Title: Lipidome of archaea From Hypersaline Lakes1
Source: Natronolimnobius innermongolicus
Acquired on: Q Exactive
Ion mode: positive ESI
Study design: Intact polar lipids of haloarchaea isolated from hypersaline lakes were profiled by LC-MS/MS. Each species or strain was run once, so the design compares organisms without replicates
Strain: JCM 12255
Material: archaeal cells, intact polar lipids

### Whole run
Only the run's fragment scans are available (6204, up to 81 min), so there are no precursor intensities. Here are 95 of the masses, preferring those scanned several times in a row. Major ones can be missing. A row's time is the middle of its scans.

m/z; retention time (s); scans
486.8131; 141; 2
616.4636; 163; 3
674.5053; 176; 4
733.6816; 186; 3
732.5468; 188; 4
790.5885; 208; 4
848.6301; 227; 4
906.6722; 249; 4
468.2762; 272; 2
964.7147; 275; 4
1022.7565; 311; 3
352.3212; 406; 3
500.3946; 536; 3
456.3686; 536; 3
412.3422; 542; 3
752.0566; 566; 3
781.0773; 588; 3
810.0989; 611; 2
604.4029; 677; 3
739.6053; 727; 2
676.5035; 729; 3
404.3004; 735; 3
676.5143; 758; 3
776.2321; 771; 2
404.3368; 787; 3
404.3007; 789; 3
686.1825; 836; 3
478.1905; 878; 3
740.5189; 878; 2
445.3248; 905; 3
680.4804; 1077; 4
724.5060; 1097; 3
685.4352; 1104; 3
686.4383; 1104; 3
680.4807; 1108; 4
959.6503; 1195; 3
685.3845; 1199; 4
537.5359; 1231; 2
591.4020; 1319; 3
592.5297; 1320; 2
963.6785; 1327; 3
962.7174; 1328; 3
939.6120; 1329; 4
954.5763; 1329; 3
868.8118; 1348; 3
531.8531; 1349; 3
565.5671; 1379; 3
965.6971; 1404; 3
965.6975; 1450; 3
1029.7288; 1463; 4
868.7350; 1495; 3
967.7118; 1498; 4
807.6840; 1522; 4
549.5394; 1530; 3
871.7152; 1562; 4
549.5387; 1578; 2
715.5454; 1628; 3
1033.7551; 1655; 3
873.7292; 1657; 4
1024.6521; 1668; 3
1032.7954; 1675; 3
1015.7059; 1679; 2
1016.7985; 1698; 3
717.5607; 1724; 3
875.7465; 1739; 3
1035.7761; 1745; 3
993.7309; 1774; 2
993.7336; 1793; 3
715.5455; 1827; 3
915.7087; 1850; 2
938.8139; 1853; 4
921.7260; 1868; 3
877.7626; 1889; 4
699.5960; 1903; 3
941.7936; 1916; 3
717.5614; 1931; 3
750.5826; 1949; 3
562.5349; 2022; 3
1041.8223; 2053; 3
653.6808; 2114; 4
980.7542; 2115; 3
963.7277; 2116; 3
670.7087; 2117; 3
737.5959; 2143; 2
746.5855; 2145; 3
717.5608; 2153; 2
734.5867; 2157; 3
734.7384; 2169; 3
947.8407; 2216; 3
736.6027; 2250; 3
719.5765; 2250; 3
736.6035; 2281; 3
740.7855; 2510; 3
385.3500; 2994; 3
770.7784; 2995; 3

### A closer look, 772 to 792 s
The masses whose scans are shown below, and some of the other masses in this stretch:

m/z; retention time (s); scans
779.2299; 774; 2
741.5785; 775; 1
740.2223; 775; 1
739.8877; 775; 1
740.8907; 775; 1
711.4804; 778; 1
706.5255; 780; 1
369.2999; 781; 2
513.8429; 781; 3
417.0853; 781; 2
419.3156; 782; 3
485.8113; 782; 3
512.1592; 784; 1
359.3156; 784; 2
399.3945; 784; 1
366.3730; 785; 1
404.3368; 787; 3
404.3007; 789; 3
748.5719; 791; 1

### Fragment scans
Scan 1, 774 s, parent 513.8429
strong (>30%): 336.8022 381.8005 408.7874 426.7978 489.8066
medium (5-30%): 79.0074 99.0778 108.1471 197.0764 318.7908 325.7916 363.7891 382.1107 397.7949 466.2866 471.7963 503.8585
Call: Likely inorganic or metal-containing ion.

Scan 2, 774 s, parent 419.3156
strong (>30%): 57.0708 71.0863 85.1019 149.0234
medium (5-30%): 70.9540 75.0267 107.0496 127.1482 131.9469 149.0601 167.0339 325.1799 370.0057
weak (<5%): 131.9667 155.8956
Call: Putatively Bis(3,5,5-trimethylhexyl) phthalate (C26H42O4, [M+H]+): CC(CCOC(=O)c1ccccc1C(=O)OCCC(C)CC(C)(C)C)CC(C)(C)C Isomers are not excluded.
Assigned peaks:
- 57.0708: C4H9+
- 71.0863: C5H11+
- 85.1019: C6H13+
- 127.1482: C9H19+
- 149.0234: C8H5O3+
- 167.0339: C8H7O4+

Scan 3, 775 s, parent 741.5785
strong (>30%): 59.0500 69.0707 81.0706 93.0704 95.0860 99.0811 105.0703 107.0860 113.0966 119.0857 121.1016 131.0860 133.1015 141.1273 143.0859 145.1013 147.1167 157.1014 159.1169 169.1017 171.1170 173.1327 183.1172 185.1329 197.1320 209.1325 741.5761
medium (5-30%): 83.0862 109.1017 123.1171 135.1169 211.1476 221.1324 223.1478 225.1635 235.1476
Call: Fragments with one fitting formula: 169.1017 C13H13+, 145.1013 C11H13+, 143.0859 C11H11+, 133.1015 C10H13+, 131.0860 C10H11+, 123.1171 C9H15+, 121.1016 C9H13+, 119.0857 C9H11+, 113.0966 C7H13O+, 109.1017 C8H13+, 107.0860 C8H11+, 105.0703 C8H9+, 99.0811 C6H11O+, 95.0860 C7H11+, 93.0704 C7H9+, 83.0862 C6H11+, 81.0706 C6H9+, 69.0707 C5H9+. No formula scored well. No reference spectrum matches.

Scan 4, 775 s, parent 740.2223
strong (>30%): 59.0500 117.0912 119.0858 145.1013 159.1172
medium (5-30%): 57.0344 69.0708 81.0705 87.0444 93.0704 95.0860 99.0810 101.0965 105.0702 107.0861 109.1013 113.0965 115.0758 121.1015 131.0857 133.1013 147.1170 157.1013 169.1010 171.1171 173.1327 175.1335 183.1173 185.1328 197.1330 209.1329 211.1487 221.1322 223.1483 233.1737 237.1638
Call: Fragments with one fitting formula: 171.1171 C13H15+, 159.1172 C12H15+, 133.1013 C10H13+, 131.0857 C10H11+, 121.1015 C9H13+, 119.0858 C9H11+, 117.0912 C6H13O2+, 115.0758 C6H11O2+, 113.0965 C7H13O+, 109.1013 C8H13+, 107.0861 C8H11+, 105.0702 C8H9+, 101.0965 C6H13O+, 99.0810 C6H11O+, 95.0860 C7H11+, 93.0704 C7H9+, 87.0444 C4H7O2+, 81.0705 C6H9+. No formula scored well. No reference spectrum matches.

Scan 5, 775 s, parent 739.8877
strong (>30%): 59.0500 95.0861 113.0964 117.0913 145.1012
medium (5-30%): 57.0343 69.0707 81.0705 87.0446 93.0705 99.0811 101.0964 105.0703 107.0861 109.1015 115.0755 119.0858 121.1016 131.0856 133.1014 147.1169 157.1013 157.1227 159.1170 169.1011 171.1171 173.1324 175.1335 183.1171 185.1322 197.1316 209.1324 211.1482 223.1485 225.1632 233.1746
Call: Fragments with one fitting formula: 171.1171 C13H15+, 157.1227 C9H17O2+, 133.1014 C10H13+, 131.0856 C10H11+, 121.1016 C9H13+, 119.0858 C9H11+, 117.0913 C6H13O2+, 115.0755 C6H11O2+, 113.0964 C7H13O+, 109.1015 C8H13+, 107.0861 C8H11+, 105.0703 C8H9+, 101.0964 C6H13O+, 99.0811 C6H11O+, 95.0861 C7H11+, 93.0705 C7H9+, 87.0446 C4H7O2+, 81.0705 C6H9+, 69.0707 C5H9+. No formula scored well. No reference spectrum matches.

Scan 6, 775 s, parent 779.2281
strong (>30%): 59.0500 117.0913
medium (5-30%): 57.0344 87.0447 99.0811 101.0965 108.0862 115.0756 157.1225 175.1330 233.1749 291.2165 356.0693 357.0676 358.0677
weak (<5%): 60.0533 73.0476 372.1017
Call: Fragments with one fitting formula: 117.0913 C6H13O2+, 115.0756 C6H11O2+, 101.0965 C6H13O+, 99.0811 C6H11O+, 87.0447 C4H7O2+. No formula scored well. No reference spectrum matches.

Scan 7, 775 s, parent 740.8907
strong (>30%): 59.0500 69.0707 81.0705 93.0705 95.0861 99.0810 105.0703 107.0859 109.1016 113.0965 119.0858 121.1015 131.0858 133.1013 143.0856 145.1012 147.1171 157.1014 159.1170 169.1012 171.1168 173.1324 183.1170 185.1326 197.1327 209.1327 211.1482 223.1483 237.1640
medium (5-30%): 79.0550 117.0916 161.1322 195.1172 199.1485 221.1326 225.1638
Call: Fragments with one fitting formula: 157.1014 C12H13+, 147.1171 C11H15+, 133.1013 C10H13+, 131.0858 C10H11+, 121.1015 C9H13+, 119.0858 C9H11+, 117.0916 C6H13O2+, 113.0965 C7H13O+, 109.1016 C8H13+, 107.0859 C8H11+, 105.0703 C8H9+, 99.0810 C6H11O+, 95.0861 C7H11+, 93.0705 C7H9+, 81.0705 C6H9+, 79.0550 C6H7+, 69.0707 C5H9+. No formula scored well. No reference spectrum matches.

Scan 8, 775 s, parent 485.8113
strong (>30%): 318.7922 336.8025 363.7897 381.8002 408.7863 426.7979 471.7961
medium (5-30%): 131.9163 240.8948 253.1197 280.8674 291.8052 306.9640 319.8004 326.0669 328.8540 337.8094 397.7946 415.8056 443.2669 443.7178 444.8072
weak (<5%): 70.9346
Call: Likely inorganic or metal-containing ion.

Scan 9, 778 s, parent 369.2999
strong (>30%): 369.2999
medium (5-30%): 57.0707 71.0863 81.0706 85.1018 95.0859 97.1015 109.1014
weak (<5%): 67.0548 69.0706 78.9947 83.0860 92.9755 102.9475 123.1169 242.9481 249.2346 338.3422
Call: Ion formula C22H41O4+; adduct and structure open.
Structure candidates for C22H40O4 [M+H]+, most likely first:
- 0.10 [(3S)-2-oxooxolan-3-yl] octadecanoate, CCCCCCCCCCCCCCCCCC(=O)OC1CCOC1=O
- 0.90 something else
Assigned peaks:
- 57.0707: C4H9+
- 67.0548: C5H7+
- 69.0706: C5H9+
- 71.0863: C5H11+
- 81.0706: C6H9+
- 83.0860: C6H11+
- 85.1018: C6H13+
- 95.0859: C7H11+
- 97.1015: C7H13+
- 109.1014: C8H13+
- 123.1169: C9H15+
- 369.2999: precursor

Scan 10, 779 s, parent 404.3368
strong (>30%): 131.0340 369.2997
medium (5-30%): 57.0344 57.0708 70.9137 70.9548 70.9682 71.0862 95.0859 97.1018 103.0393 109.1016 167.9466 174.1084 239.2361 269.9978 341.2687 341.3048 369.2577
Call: Fragments with one fitting formula: 109.1016 C8H13+, 103.0393 C4H7O3+, 97.1018 C7H13+, 95.0859 C7H11+, 71.0862 C5H11+. No formula scored well. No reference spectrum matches.

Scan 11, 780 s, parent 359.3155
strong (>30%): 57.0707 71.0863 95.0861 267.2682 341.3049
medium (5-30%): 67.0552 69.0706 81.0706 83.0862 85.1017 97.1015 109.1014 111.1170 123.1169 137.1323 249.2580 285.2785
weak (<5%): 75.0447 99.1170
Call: Likely the lipid MG 18:0 (C21H42O4, [M+H]+).
Assigned peaks:
- 57.0707: C4H9+
- 67.0552: C5H7+
- 69.0706: C5H9+
- 71.0863: C5H11+
- 75.0447: C3H7O2+
- 81.0706: C6H9+
- 83.0862: C6H11+
- 85.1017: C6H13+
- 95.0861: C7H11+
- 97.1015: C7H13+
- 99.1170: C7H15+
- 109.1014: C8H13+
- 111.1170: C8H15+
- 123.1169: C9H15+
- 137.1323: C10H17+
- 249.2580: C18H33+

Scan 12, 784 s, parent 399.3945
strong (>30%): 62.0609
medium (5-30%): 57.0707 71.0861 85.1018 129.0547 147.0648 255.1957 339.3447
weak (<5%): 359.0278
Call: Fragments with one fitting formula: 85.1018 C6H13+, 71.0861 C5H11+. No formula scored well. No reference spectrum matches.

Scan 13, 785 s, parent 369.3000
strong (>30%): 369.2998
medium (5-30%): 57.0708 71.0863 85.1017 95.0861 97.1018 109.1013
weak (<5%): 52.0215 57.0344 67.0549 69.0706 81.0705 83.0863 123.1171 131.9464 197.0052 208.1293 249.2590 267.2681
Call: Ion formula C22H41O4+; adduct and structure open.
Assigned peaks:
- 57.0344: C3H5O+
- 57.0708: C4H9+
- 67.0549: C5H7+
- 69.0706: C5H9+
- 71.0863: C5H11+
- 81.0705: C6H9+
- 83.0863: C6H11+
- 85.1017: C6H13+
- 95.0861: C7H11+
- 97.1018: C7H13+
- 109.1013: C8H13+
- 123.1171: C9H15+
- 249.2590: C18H33+ loss of C4H8O4
- 369.2998: precursor

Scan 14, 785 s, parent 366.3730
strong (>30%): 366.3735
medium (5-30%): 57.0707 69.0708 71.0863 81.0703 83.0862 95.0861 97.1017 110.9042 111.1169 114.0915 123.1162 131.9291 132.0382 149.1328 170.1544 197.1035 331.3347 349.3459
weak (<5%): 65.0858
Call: Best ion formula, uncertain: C24H48NO+. This spectrum alone may not be enough to confirm it.
Assigned peaks:
- 57.0707: C4H9+
- 69.0708: C5H9+
- 71.0863: C5H11+
- 81.0703: C6H9+
- 83.0862: C6H11+
- 95.0861: C7H11+
- 97.1017: C7H13+
- 111.1169: C8H15+
- 114.0915: C6H12NO+
- 149.1328: C11H17+
- 170.1544: C10H20NO+ loss of C14H28
- 366.3735: precursor

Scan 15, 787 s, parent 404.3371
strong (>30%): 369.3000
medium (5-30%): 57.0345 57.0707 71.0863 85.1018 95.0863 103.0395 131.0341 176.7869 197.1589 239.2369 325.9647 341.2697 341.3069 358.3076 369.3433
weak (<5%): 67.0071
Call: Best ion formula, uncertain: C22H46NO5+.

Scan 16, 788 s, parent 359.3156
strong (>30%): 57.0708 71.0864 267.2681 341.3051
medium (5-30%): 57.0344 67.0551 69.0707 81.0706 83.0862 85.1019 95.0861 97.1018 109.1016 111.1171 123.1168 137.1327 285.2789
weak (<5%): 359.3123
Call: Likely the lipid MG 18:0 (C21H42O4, [M+H]+).
Assigned peaks:
- 57.0344: C3H5O+
- 57.0708: C4H9+
- 67.0551: C5H7+
- 69.0707: C5H9+
- 71.0864: C5H11+
- 81.0706: C6H9+
- 83.0862: C6H11+
- 85.1019: C6H13+
- 95.0861: C7H11+
- 97.1018: C7H13+
- 109.1016: C8H13+
- 111.1171: C8H15+
- 123.1168: C9H15+
- 137.1327: C10H17+

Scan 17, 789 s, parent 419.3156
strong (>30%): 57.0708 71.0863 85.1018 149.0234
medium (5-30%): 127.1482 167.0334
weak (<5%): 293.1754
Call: Level 2: Bis(3,5,5-trimethylhexyl) phthalate | C26H42O4 | [M+H]+ | CC(CCOC(=O)c1ccccc1C(=O)OCCC(C)CC(C)(C)C)CC(C)(C)C Alternative with the same formula: Diisononyl phthalate (CC(C)CCCCCCOC(=O)c1ccccc1C(=O)OCCCCCCC(C)C).
Assigned peaks:
- 57.0708: C4H9+
- 71.0863: C5H11+
- 85.1018: C6H13+
- 127.1482: C9H19+
- 149.0234: C8H5O3+
- 293.1754: C17H25O4+ loss of C9H18

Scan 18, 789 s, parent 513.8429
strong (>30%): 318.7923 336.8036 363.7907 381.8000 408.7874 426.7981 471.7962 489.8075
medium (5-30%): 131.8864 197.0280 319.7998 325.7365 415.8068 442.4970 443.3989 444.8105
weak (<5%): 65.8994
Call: Likely inorganic or metal-containing ion.

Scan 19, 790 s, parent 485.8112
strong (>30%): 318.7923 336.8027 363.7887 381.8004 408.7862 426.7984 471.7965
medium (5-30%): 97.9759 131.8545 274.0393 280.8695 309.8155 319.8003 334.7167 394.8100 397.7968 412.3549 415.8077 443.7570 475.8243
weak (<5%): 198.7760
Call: Likely inorganic or metal-containing ion.

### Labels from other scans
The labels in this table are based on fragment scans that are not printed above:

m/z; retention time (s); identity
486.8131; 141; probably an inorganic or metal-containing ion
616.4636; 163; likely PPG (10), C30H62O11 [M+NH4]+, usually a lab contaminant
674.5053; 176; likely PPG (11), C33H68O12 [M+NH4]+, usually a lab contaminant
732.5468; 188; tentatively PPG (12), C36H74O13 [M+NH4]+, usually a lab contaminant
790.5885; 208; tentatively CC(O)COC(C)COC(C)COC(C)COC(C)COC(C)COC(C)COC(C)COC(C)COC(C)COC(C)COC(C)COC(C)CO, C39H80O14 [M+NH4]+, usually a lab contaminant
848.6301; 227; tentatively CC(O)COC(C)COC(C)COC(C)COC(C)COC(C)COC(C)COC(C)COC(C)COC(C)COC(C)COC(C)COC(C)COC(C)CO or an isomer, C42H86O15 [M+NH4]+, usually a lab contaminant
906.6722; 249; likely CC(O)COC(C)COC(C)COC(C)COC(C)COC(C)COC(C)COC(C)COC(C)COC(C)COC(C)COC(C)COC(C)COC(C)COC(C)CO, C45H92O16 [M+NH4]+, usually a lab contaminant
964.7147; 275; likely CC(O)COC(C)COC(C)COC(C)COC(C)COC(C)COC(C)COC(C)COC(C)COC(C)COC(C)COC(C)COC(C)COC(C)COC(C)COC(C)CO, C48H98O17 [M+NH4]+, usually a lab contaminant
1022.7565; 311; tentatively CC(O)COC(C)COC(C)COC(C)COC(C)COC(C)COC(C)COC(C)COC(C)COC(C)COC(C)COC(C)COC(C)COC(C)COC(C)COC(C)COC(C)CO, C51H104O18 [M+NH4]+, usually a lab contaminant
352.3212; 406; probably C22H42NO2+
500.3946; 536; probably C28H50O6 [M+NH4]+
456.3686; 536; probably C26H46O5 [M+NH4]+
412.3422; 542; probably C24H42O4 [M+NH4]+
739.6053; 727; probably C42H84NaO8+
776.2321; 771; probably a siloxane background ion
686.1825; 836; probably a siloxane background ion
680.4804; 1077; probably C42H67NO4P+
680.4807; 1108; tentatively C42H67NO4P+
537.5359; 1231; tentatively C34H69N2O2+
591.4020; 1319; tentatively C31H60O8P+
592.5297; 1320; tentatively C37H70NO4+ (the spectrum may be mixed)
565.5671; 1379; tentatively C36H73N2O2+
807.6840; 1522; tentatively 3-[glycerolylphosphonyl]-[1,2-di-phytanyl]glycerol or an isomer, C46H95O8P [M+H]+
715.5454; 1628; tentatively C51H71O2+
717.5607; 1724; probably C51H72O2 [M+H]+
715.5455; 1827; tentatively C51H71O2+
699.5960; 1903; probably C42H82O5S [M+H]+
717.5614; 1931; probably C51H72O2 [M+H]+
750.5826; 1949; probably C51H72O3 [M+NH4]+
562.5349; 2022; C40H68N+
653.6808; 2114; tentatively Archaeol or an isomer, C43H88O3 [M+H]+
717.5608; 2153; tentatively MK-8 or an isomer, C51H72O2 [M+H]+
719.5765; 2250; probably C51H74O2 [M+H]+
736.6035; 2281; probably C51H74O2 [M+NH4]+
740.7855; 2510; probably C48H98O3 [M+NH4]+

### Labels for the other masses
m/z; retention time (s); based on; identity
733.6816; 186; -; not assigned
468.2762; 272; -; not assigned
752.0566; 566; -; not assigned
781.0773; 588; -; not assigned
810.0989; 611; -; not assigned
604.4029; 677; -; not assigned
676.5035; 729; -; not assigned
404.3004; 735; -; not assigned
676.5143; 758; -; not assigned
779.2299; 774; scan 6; not assigned
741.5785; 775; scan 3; not assigned
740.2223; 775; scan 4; not assigned
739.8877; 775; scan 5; not assigned
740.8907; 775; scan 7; not assigned
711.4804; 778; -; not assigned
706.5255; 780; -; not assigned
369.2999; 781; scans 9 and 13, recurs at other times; C22H41O4+ (perhaps background, or a peak's tail)
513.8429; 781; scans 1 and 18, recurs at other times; probably an inorganic or metal-containing ion (perhaps background, or a peak's tail)
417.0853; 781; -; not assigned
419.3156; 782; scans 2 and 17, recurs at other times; putatively Bis(3,5,5-trimethylhexyl) phthalate or an isomer, C26H42O4 [M+H]+, usually a lab contaminant (perhaps background, or a peak's tail)
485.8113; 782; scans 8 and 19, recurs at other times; probably an inorganic or metal-containing ion (perhaps background, or a peak's tail)
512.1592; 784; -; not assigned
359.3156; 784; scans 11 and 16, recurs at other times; likely MG 18:0, C21H42O4 [M+H]+ (perhaps background, or a peak's tail)
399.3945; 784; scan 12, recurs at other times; not assigned (perhaps background, or a peak's tail)
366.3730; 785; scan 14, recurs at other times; tentatively C24H48NO+ (perhaps background, or a peak's tail)
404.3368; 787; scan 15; tentatively C22H46NO5+
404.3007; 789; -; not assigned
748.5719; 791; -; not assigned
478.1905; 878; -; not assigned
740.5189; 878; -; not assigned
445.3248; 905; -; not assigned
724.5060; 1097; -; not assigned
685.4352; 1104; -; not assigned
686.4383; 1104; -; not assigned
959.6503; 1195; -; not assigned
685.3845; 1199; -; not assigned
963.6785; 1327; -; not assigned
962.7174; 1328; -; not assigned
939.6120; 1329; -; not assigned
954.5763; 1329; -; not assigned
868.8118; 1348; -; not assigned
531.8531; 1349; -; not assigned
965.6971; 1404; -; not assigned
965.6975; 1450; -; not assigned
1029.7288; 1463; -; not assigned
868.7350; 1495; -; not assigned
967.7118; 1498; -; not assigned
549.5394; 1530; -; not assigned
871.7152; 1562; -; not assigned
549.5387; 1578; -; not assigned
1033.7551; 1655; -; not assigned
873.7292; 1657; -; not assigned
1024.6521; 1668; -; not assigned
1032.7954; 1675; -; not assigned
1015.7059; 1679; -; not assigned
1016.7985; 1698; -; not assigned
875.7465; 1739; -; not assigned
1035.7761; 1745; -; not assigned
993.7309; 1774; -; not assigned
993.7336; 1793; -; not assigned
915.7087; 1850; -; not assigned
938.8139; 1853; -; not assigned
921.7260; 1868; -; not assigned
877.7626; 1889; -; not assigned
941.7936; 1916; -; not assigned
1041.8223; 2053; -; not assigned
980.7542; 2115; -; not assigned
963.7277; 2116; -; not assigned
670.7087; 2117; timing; probably [M+NH4]+ of the molecule that gives 653.6808 (tentatively Archaeol or an isomer)
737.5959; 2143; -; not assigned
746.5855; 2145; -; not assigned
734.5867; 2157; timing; probably [M+NH4]+ of the molecule that gives 717.5608 (tentatively MK-8 or an isomer)
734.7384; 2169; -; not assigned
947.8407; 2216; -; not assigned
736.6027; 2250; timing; probably [M+NH4]+ of the molecule that gives 719.5765 (C51H74O2)
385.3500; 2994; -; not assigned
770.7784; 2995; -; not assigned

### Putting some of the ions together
- At 2114 s, 2 masses probably come from one molecule, tentatively Archaeol or an isomer (C43H88O3): 653.6808 [M+H]+ and 670.7087 [M+NH4]+.
- At 2153 s, 2 masses probably come from one molecule, tentatively MK-8 or an isomer (C51H72O2): 717.5608 [M+H]+ and 734.5867 [M+NH4]+.
- At 2250 s, 2 masses probably come from one molecule, C51H74O2: 719.5765 [M+H]+ and 736.6027 [M+NH4]+.